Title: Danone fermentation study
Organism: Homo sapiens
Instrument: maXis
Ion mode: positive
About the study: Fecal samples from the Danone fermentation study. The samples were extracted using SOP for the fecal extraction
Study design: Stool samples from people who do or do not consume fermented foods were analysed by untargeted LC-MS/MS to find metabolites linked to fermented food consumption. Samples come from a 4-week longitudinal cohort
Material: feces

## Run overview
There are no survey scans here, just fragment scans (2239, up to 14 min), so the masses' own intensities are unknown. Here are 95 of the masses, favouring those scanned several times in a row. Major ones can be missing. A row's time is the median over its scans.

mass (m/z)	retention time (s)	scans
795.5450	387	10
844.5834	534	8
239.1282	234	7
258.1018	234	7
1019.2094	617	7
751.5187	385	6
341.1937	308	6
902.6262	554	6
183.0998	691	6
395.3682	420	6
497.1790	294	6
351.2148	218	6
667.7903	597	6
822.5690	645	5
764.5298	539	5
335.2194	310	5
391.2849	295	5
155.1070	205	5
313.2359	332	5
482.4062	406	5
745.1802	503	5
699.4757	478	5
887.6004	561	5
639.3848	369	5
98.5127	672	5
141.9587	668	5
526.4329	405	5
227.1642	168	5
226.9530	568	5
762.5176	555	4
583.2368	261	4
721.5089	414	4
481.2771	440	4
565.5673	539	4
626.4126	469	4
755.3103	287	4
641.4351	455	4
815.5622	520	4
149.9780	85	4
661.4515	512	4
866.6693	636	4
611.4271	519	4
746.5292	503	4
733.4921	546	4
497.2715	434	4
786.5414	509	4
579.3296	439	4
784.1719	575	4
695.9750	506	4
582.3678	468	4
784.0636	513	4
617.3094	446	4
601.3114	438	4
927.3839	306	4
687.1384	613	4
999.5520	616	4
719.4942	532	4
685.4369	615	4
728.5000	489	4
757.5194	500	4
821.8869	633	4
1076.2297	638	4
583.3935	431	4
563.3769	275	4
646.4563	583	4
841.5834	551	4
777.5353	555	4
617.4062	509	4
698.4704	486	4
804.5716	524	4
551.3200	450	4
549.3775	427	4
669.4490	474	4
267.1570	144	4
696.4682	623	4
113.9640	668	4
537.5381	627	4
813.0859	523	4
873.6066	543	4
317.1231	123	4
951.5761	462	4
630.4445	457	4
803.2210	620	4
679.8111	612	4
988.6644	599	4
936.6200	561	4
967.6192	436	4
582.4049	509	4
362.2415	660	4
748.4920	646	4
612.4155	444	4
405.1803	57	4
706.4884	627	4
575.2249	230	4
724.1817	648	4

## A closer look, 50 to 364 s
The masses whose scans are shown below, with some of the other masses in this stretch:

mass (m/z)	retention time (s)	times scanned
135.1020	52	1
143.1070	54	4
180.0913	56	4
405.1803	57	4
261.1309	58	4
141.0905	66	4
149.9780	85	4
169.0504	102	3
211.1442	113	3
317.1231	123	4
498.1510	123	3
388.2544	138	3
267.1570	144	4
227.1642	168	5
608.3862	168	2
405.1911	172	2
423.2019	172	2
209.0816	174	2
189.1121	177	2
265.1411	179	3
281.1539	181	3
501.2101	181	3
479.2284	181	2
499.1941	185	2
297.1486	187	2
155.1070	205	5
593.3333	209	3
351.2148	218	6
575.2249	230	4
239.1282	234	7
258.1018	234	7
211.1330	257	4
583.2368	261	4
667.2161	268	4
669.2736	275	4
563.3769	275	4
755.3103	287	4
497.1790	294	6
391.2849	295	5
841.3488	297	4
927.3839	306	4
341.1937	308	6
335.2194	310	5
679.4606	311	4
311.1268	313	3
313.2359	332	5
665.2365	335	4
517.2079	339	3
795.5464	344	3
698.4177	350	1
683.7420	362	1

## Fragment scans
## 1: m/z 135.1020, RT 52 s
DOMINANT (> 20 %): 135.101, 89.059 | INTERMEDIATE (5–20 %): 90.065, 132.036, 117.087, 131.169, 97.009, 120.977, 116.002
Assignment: Ion C6H15O3+, likely [M+H]+ of C6H14O3; structure open.

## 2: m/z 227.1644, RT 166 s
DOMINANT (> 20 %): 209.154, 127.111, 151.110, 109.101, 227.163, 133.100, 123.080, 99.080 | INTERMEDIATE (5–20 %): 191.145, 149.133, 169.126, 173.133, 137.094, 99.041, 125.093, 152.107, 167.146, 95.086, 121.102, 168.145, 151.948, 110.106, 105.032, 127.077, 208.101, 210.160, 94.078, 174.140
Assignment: Ion C13H23O3+, likely [M+H]+ of C13H22O3; structure open. Confidence 0.87.
Assigned peaks:
m/z 95.086 C7H11+ (loss of C6H12O3)
m/z 99.080 C6H11O+ (loss of C7H12O2)
m/z 109.101 C8H13+ (loss of C5H10O3)
m/z 123.080 C8H11O+ (loss of C5H12O2)
m/z 127.111 C8H15O+ (loss of C5H8O2)
m/z 133.100 C10H13+
m/z 149.133 C11H17+ (loss of C2H6O3)
m/z 209.154 C13H21O2+ (loss of H2O)
m/z 227.163 C13H23O3+ (precursor)
Structure candidates for C13H22O3 [M+H]+, most likely first:
0.19 6,6-dimethyl-2,5,10-undecanetrione, CC(=O)CCCC(C)(C)C(=O)CCC(C)=O
0.81 something else

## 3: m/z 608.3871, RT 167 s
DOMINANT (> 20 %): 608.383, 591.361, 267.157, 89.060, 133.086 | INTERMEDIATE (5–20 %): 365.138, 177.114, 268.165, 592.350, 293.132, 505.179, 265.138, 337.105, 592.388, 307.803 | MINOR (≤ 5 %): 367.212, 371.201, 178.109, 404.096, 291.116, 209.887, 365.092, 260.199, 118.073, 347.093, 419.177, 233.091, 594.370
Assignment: Tentatively HO-PEG13-OH, OCCOCCOCCOCCOCCOCCOCCOCCOCCOCCOCCOCCOCCO (C26H54O14, [M+NH4]+). Confidence 0.67. Likely class: Organooxygen compounds.
Assigned peaks:
m/z 89.060 C4H9O2+
m/z 133.086 C6H13O3+
m/z 177.114 C11H15NO+•
m/z 591.361 C26H55O14+ (loss of NH3)
m/z 592.350 C25H54NO14+ (loss of CH4)
m/z 608.383 C26H58NO14+ (precursor)
Structure candidates for C26H54O14 [M+NH4]+, most likely first:
0.67 HO-PEG13-OH, OCCOCCOCCOCCOCCOCCOCCOCCOCCOCCOCCOCCOCCO
0.33 something else

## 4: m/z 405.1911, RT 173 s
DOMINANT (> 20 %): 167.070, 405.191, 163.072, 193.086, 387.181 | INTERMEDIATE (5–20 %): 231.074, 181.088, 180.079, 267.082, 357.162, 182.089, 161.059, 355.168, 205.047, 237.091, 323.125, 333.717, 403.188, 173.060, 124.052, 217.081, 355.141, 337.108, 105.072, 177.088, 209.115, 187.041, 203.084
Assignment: Ion C22H29O7+, likely [M+H]+ of C22H28O7; structure open. Confidence 0.77.
Assigned peaks:
m/z 161.059 C10H9O2+
m/z 167.070 C9H11O3+
m/z 173.060 C11H9O2+
m/z 193.086 C11H13O3+
m/z 203.084 C16H11+
m/z 387.181 C22H27O6+ (loss of H2O)
Structure candidates, most likely first:
0.04 COc1cc(CC(=O)Cc2c(O)cc(O)c(CCC(C)C)c2O)cc(OC)c1O as [M+H]+
0.03 5,5'-Dimethoxysecoisolariciresinol, COc1cc(CC(CO)C(CO)Cc2cc(OC)c(O)c(OC)c2)cc(OC)c1O as [M+H-H2O]+
0.03 COc1cc(CCC(=O)c2c(O)cc(O)c(CCC(C)C)c2O)cc(OC)c1O as [M+H]+
0.90 something else

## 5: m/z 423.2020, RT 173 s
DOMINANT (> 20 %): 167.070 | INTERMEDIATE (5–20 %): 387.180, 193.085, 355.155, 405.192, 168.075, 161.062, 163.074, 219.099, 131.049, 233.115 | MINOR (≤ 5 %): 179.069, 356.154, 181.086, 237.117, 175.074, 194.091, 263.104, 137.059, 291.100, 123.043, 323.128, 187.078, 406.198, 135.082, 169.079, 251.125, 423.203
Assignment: Tentatively 5,5'-Dimethoxysecoisolariciresinol, COc1cc(CC(CO)C(CO)Cc2cc(OC)c(O)c(OC)c2)cc(OC)c1O (C22H30O8, [M+H]+). Confidence 0.57.
Assigned peaks:
m/z 131.049 C9H7O+
m/z 163.074 C10H11O2+
m/z 167.070 C9H11O3+
m/z 179.069 C10H11O3+
m/z 181.086 C10H13O3+
m/z 193.085 C11H13O3+
m/z 355.155 C21H23O5+
m/z 387.180 C22H27O6+ (loss of 2 H2O)
m/z 405.192 C22H29O7+ (loss of H2O)
m/z 423.203 C22H31O8+ (precursor)
Structure candidates for C22H30O8 [M+H]+, most likely first:
0.57 5,5'-Dimethoxysecoisolariciresinol, COc1cc(CC(CO)C(CO)Cc2cc(OC)c(O)c(OC)c2)cc(OC)c1O
0.43 something else

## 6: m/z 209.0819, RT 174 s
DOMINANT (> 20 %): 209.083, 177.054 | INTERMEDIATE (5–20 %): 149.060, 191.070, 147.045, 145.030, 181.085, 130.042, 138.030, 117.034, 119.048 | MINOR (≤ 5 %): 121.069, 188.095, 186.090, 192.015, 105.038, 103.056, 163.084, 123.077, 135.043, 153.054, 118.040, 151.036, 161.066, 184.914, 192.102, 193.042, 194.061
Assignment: Precursor loses H2O to 191.070, C2H4O2 to 149.060.

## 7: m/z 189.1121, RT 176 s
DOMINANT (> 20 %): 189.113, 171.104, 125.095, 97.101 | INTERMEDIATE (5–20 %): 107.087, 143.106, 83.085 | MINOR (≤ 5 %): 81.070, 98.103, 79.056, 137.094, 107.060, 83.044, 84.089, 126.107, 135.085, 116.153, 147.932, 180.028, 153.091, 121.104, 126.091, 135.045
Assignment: Ion C9H17O4+, likely [M+H]+ of C9H16O4; structure open. A better scan would help confirm this. Confidence 0.91.
Assigned peaks:
m/z 81.070 C6H9+ (loss of C3H8O4)
m/z 83.085 C6H11+ (loss of C3H6O4)
m/z 97.101 C7H13+ (loss of C2H4O4)
m/z 125.095 C8H13O+ (loss of CH2O2 + H2O)
m/z 143.106 C8H15O2+ (loss of CH2O2)
m/z 153.091 C9H13O2+ (loss of 2 H2O)
m/z 189.113 C9H17O4+ (precursor)
Structure candidates for C9H16O4 [M+H]+, most likely first:
0.46 Azelaic acid, O=C(O)CCCCCCCC(=O)O
0.03 3-ethylheptanedioic acid, CCC(CCCC(=O)O)CC(=O)O
0.03 3,4-dimethylheptanedioic acid, CC(CCC(=O)O)C(C)CC(=O)O
0.48 something else

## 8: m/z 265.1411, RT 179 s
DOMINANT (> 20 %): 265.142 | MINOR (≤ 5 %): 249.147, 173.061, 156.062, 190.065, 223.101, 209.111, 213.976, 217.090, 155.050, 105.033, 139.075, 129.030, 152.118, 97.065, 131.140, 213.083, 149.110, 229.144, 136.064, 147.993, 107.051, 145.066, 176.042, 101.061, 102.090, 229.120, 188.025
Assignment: Tentative composition C13H22NaO4+. A better scan would help confirm this.

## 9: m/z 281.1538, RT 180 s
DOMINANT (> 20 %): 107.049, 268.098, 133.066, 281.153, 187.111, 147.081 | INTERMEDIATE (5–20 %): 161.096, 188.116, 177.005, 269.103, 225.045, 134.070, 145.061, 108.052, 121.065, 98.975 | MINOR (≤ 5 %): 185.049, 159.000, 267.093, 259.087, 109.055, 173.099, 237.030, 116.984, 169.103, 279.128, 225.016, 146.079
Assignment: Tentative composition C19H21O2+. Confidence 0.70.
Assigned peaks:
m/z 107.049 C7H7O+ (loss of C12H14O)
m/z 121.065 C8H9O+ (loss of C11H12O)
m/z 133.066 C9H9O+ (loss of C10H12O)
m/z 147.081 C10H11O+ (loss of C9H10O)
m/z 161.096 C11H13O+ (loss of C8H8O)
m/z 187.111 C13H15O+ (loss of C6H6O)
m/z 281.153 C19H21O2+ (precursor)
Structure candidates, most likely first:
0.19 4-[7-(4-hydroxyphenyl)hepta-1,6-dienyl]phenol, Oc1ccc(C=CCCCC=Cc2ccc(O)cc2)cc1 as [M+H]+
0.11 1,7-bis(4-hydroxyphenyl)-(6E)-6-hepten-3-ol, Oc1ccc(C=CCCC(O)CCc2ccc(O)cc2)cc1 as [M+H-H2O]+
0.70 something else

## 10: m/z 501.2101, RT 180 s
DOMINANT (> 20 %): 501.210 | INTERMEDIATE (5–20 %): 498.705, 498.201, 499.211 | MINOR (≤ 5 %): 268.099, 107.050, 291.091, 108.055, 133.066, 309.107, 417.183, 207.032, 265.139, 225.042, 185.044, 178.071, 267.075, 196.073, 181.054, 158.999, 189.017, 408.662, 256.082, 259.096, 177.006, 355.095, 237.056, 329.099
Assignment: Tentative composition C25H34NaO9+. A better scan would help confirm this.

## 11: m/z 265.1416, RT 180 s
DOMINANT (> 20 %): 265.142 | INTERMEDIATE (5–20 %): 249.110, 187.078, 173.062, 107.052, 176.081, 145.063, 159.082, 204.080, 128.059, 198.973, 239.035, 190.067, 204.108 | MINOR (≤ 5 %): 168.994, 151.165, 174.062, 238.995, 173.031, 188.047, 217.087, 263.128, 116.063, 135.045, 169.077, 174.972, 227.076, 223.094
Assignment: Tentative composition C13H22NaO4+. A better scan would help confirm this.

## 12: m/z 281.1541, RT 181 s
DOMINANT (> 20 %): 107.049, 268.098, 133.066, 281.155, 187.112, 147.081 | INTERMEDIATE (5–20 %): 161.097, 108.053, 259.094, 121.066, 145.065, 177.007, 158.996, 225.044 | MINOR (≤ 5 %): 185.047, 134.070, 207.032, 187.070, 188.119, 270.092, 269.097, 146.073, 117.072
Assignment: Tentative composition C19H21O2+. Confidence 0.70.
Assigned peaks:
m/z 107.049 C7H7O+ (loss of C12H14O)
m/z 133.066 C9H9O+ (loss of C10H12O)
m/z 145.065 C10H9O+ (loss of C9H12O)
m/z 147.081 C10H11O+ (loss of C9H10O)
m/z 161.097 C11H13O+ (loss of C8H8O)
m/z 187.112 C13H15O+ (loss of C6H6O)
m/z 281.155 C19H21O2+ (precursor)
Structure candidates, most likely first:
0.19 4-[7-(4-hydroxyphenyl)hepta-1,6-dienyl]phenol, Oc1ccc(C=CCCCC=Cc2ccc(O)cc2)cc1 as [M+H]+
0.11 1,7-bis(4-hydroxyphenyl)-(6E)-6-hepten-3-ol, Oc1ccc(C=CCCC(O)CCc2ccc(O)cc2)cc1 as [M+H-H2O]+
0.70 something else

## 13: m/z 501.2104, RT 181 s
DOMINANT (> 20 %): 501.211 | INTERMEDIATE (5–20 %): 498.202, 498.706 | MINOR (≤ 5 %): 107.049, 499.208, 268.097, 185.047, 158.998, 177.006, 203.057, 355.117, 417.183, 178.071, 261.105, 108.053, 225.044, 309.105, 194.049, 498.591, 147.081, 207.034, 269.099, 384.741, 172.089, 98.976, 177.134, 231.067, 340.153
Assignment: Tentative composition C25H34NaO9+. A better scan would help confirm this.

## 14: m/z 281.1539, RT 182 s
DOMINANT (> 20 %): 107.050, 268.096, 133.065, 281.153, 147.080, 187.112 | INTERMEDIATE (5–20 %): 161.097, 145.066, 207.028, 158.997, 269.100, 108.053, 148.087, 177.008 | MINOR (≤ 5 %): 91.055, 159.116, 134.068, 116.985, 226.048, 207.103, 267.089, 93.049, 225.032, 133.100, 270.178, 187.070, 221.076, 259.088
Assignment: Tentative composition C19H21O2+. Confidence 0.70.
Assigned peaks:
m/z 91.055 C7H7+ (loss of C12H14O2)
m/z 107.050 C7H7O+ (loss of C12H14O)
m/z 133.065 C9H9O+ (loss of C10H12O)
m/z 147.080 C10H11O+ (loss of C9H10O)
m/z 159.116 C12H15+ (loss of C7H6O2)
m/z 187.112 C13H15O+ (loss of C6H6O)
m/z 281.153 C19H21O2+ (precursor)
Structure candidates, most likely first:
0.19 4-[7-(4-hydroxyphenyl)hepta-1,6-dienyl]phenol, Oc1ccc(C=CCCCC=Cc2ccc(O)cc2)cc1 as [M+H]+
0.11 1,7-bis(4-hydroxyphenyl)-(6E)-6-hepten-3-ol, Oc1ccc(C=CCCC(O)CCc2ccc(O)cc2)cc1 as [M+H-H2O]+
0.70 something else

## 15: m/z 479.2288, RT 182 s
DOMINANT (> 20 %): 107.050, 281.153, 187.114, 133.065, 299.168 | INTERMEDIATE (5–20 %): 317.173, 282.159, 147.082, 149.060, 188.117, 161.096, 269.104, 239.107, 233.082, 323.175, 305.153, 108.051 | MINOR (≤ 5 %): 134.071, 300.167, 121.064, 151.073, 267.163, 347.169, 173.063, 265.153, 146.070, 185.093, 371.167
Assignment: Tentatively OCC1OC(OC(CCc2ccc(O)cc2)CC(O)CCc2ccc(O)cc2)C(O)C(O)C1O or a related isomer (C25H34O9, [M+H]+). Confidence 0.52.
Assigned peaks:
m/z 107.050 C7H7O+
m/z 133.065 C9H9O+
m/z 149.060 C9H9O2+
m/z 161.096 C11H13O+
m/z 239.107 C16H15O2+
m/z 281.153 C19H21O2+ (loss of C6H14O7)
m/z 299.168 C12H27O8+ (loss of C13H8O)
m/z 317.173 C19H25O4+ (loss of C6H10O5)
Structure candidates for C25H34O9 [M+H]+, most likely first:
0.32 OCC1OC(OC(CCc2ccc(O)cc2)CC(O)CCc2ccc(O)cc2)C(O)C(O)C1O
0.04 OCC1OC(OC(CCc2ccc(O)cc2)C(O)CCCc2ccc(O)cc2)C(O)C(O)C1O
0.64 something else

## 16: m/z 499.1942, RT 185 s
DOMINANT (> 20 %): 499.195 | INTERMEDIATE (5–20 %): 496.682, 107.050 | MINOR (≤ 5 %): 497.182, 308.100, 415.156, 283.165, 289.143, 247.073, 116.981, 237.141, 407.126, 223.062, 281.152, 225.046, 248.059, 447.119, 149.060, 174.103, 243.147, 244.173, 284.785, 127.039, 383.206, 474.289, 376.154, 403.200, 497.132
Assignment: Tentative composition C25H32NaO9+. Another ion of the same compound would help confirm this.

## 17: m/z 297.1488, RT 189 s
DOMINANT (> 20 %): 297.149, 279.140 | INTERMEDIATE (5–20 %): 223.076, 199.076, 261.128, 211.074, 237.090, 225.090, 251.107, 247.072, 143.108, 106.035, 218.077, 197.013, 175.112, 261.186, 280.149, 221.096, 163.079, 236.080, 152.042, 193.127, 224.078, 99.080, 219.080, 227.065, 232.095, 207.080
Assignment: Tentative composition C19H21O3+.

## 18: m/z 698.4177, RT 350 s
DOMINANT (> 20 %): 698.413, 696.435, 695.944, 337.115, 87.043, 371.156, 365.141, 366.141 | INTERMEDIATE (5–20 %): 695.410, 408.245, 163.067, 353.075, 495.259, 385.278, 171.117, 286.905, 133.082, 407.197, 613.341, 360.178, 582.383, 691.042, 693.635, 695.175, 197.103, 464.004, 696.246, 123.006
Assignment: Small ions: 171.117 C13H15+, 87.043 C4H7O2+.

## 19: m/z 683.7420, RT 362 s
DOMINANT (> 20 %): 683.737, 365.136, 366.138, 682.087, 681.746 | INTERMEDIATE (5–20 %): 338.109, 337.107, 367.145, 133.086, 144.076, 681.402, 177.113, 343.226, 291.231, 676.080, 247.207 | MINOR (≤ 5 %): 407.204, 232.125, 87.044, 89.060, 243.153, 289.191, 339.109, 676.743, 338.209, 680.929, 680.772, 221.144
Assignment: Small ions: 144.076 C5H10N3O2+, 89.060 C4H9O2+, 87.044 C4H7O2+.

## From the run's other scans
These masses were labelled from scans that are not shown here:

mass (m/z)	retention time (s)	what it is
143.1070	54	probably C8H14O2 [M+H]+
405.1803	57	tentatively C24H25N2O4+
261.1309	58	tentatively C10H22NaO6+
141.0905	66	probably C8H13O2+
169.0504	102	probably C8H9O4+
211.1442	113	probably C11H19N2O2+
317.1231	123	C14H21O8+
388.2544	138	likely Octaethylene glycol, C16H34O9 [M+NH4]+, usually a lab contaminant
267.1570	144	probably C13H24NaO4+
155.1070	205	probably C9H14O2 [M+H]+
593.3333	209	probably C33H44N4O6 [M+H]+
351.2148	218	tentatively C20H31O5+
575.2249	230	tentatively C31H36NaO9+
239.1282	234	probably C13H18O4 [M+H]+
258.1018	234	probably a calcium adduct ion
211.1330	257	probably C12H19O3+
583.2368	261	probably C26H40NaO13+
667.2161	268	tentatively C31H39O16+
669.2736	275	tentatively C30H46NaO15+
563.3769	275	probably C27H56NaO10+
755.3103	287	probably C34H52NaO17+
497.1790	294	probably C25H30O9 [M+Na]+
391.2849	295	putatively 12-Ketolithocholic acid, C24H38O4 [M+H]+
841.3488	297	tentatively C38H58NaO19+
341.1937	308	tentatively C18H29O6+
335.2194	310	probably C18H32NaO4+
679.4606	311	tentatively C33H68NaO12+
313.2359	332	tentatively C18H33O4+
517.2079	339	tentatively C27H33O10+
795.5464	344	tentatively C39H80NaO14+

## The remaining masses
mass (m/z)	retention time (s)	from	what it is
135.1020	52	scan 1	probably C6H14O3 [M+H]+
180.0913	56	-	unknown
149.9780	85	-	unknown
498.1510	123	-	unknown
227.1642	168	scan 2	probably C13H22O3 [M+H]+
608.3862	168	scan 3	tentatively HO-PEG13-OH, C26H54O14 [M+NH4]+, usually a lab contaminant
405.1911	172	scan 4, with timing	probably [M+H-H2O]+ of the molecule that gives 423.2019 (tentatively 5,5'-Dimethoxysecoisolariciresinol)
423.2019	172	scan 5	tentatively 5,5'-Dimethoxysecoisolariciresinol, C22H30O8 [M+H]+
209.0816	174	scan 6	unknown
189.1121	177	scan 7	probably C9H16O4 [M+H]+
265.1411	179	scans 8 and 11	tentatively C13H22NaO4+
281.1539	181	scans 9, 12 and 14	tentatively C19H21O2+
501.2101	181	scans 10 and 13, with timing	probably [M+Na]+ of the molecule that gives 479.2284 (C25H34O9)
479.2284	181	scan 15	tentatively OCC1OC(OC(CCc2ccc(O)cc2)CC(O)CCc2ccc(O)cc2)C(O)C(O)C1O or an isomer, C25H34O9 [M+H]+
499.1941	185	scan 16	tentatively C25H32NaO9+
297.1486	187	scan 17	tentatively C19H21O3+
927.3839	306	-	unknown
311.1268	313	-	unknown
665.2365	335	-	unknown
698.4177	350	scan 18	unknown
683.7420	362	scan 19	unknown

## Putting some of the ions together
- At 172 s, 2 masses probably come from one molecule, tentatively 5,5'-Dimethoxysecoisolariciresinol (C22H30O8): 423.2019 [M+H]+ and 405.1911 [M+H-H2O]+.
- At 181 s, 2 masses probably come from one molecule, tentatively OCC1OC(OC(CCc2ccc(O)cc2)CC(O)CCc2ccc(O)cc2)C(O)C(O)C1O or an isomer (C25H34O9): 479.2284 [M+H]+ and 501.2101 [M+Na]+.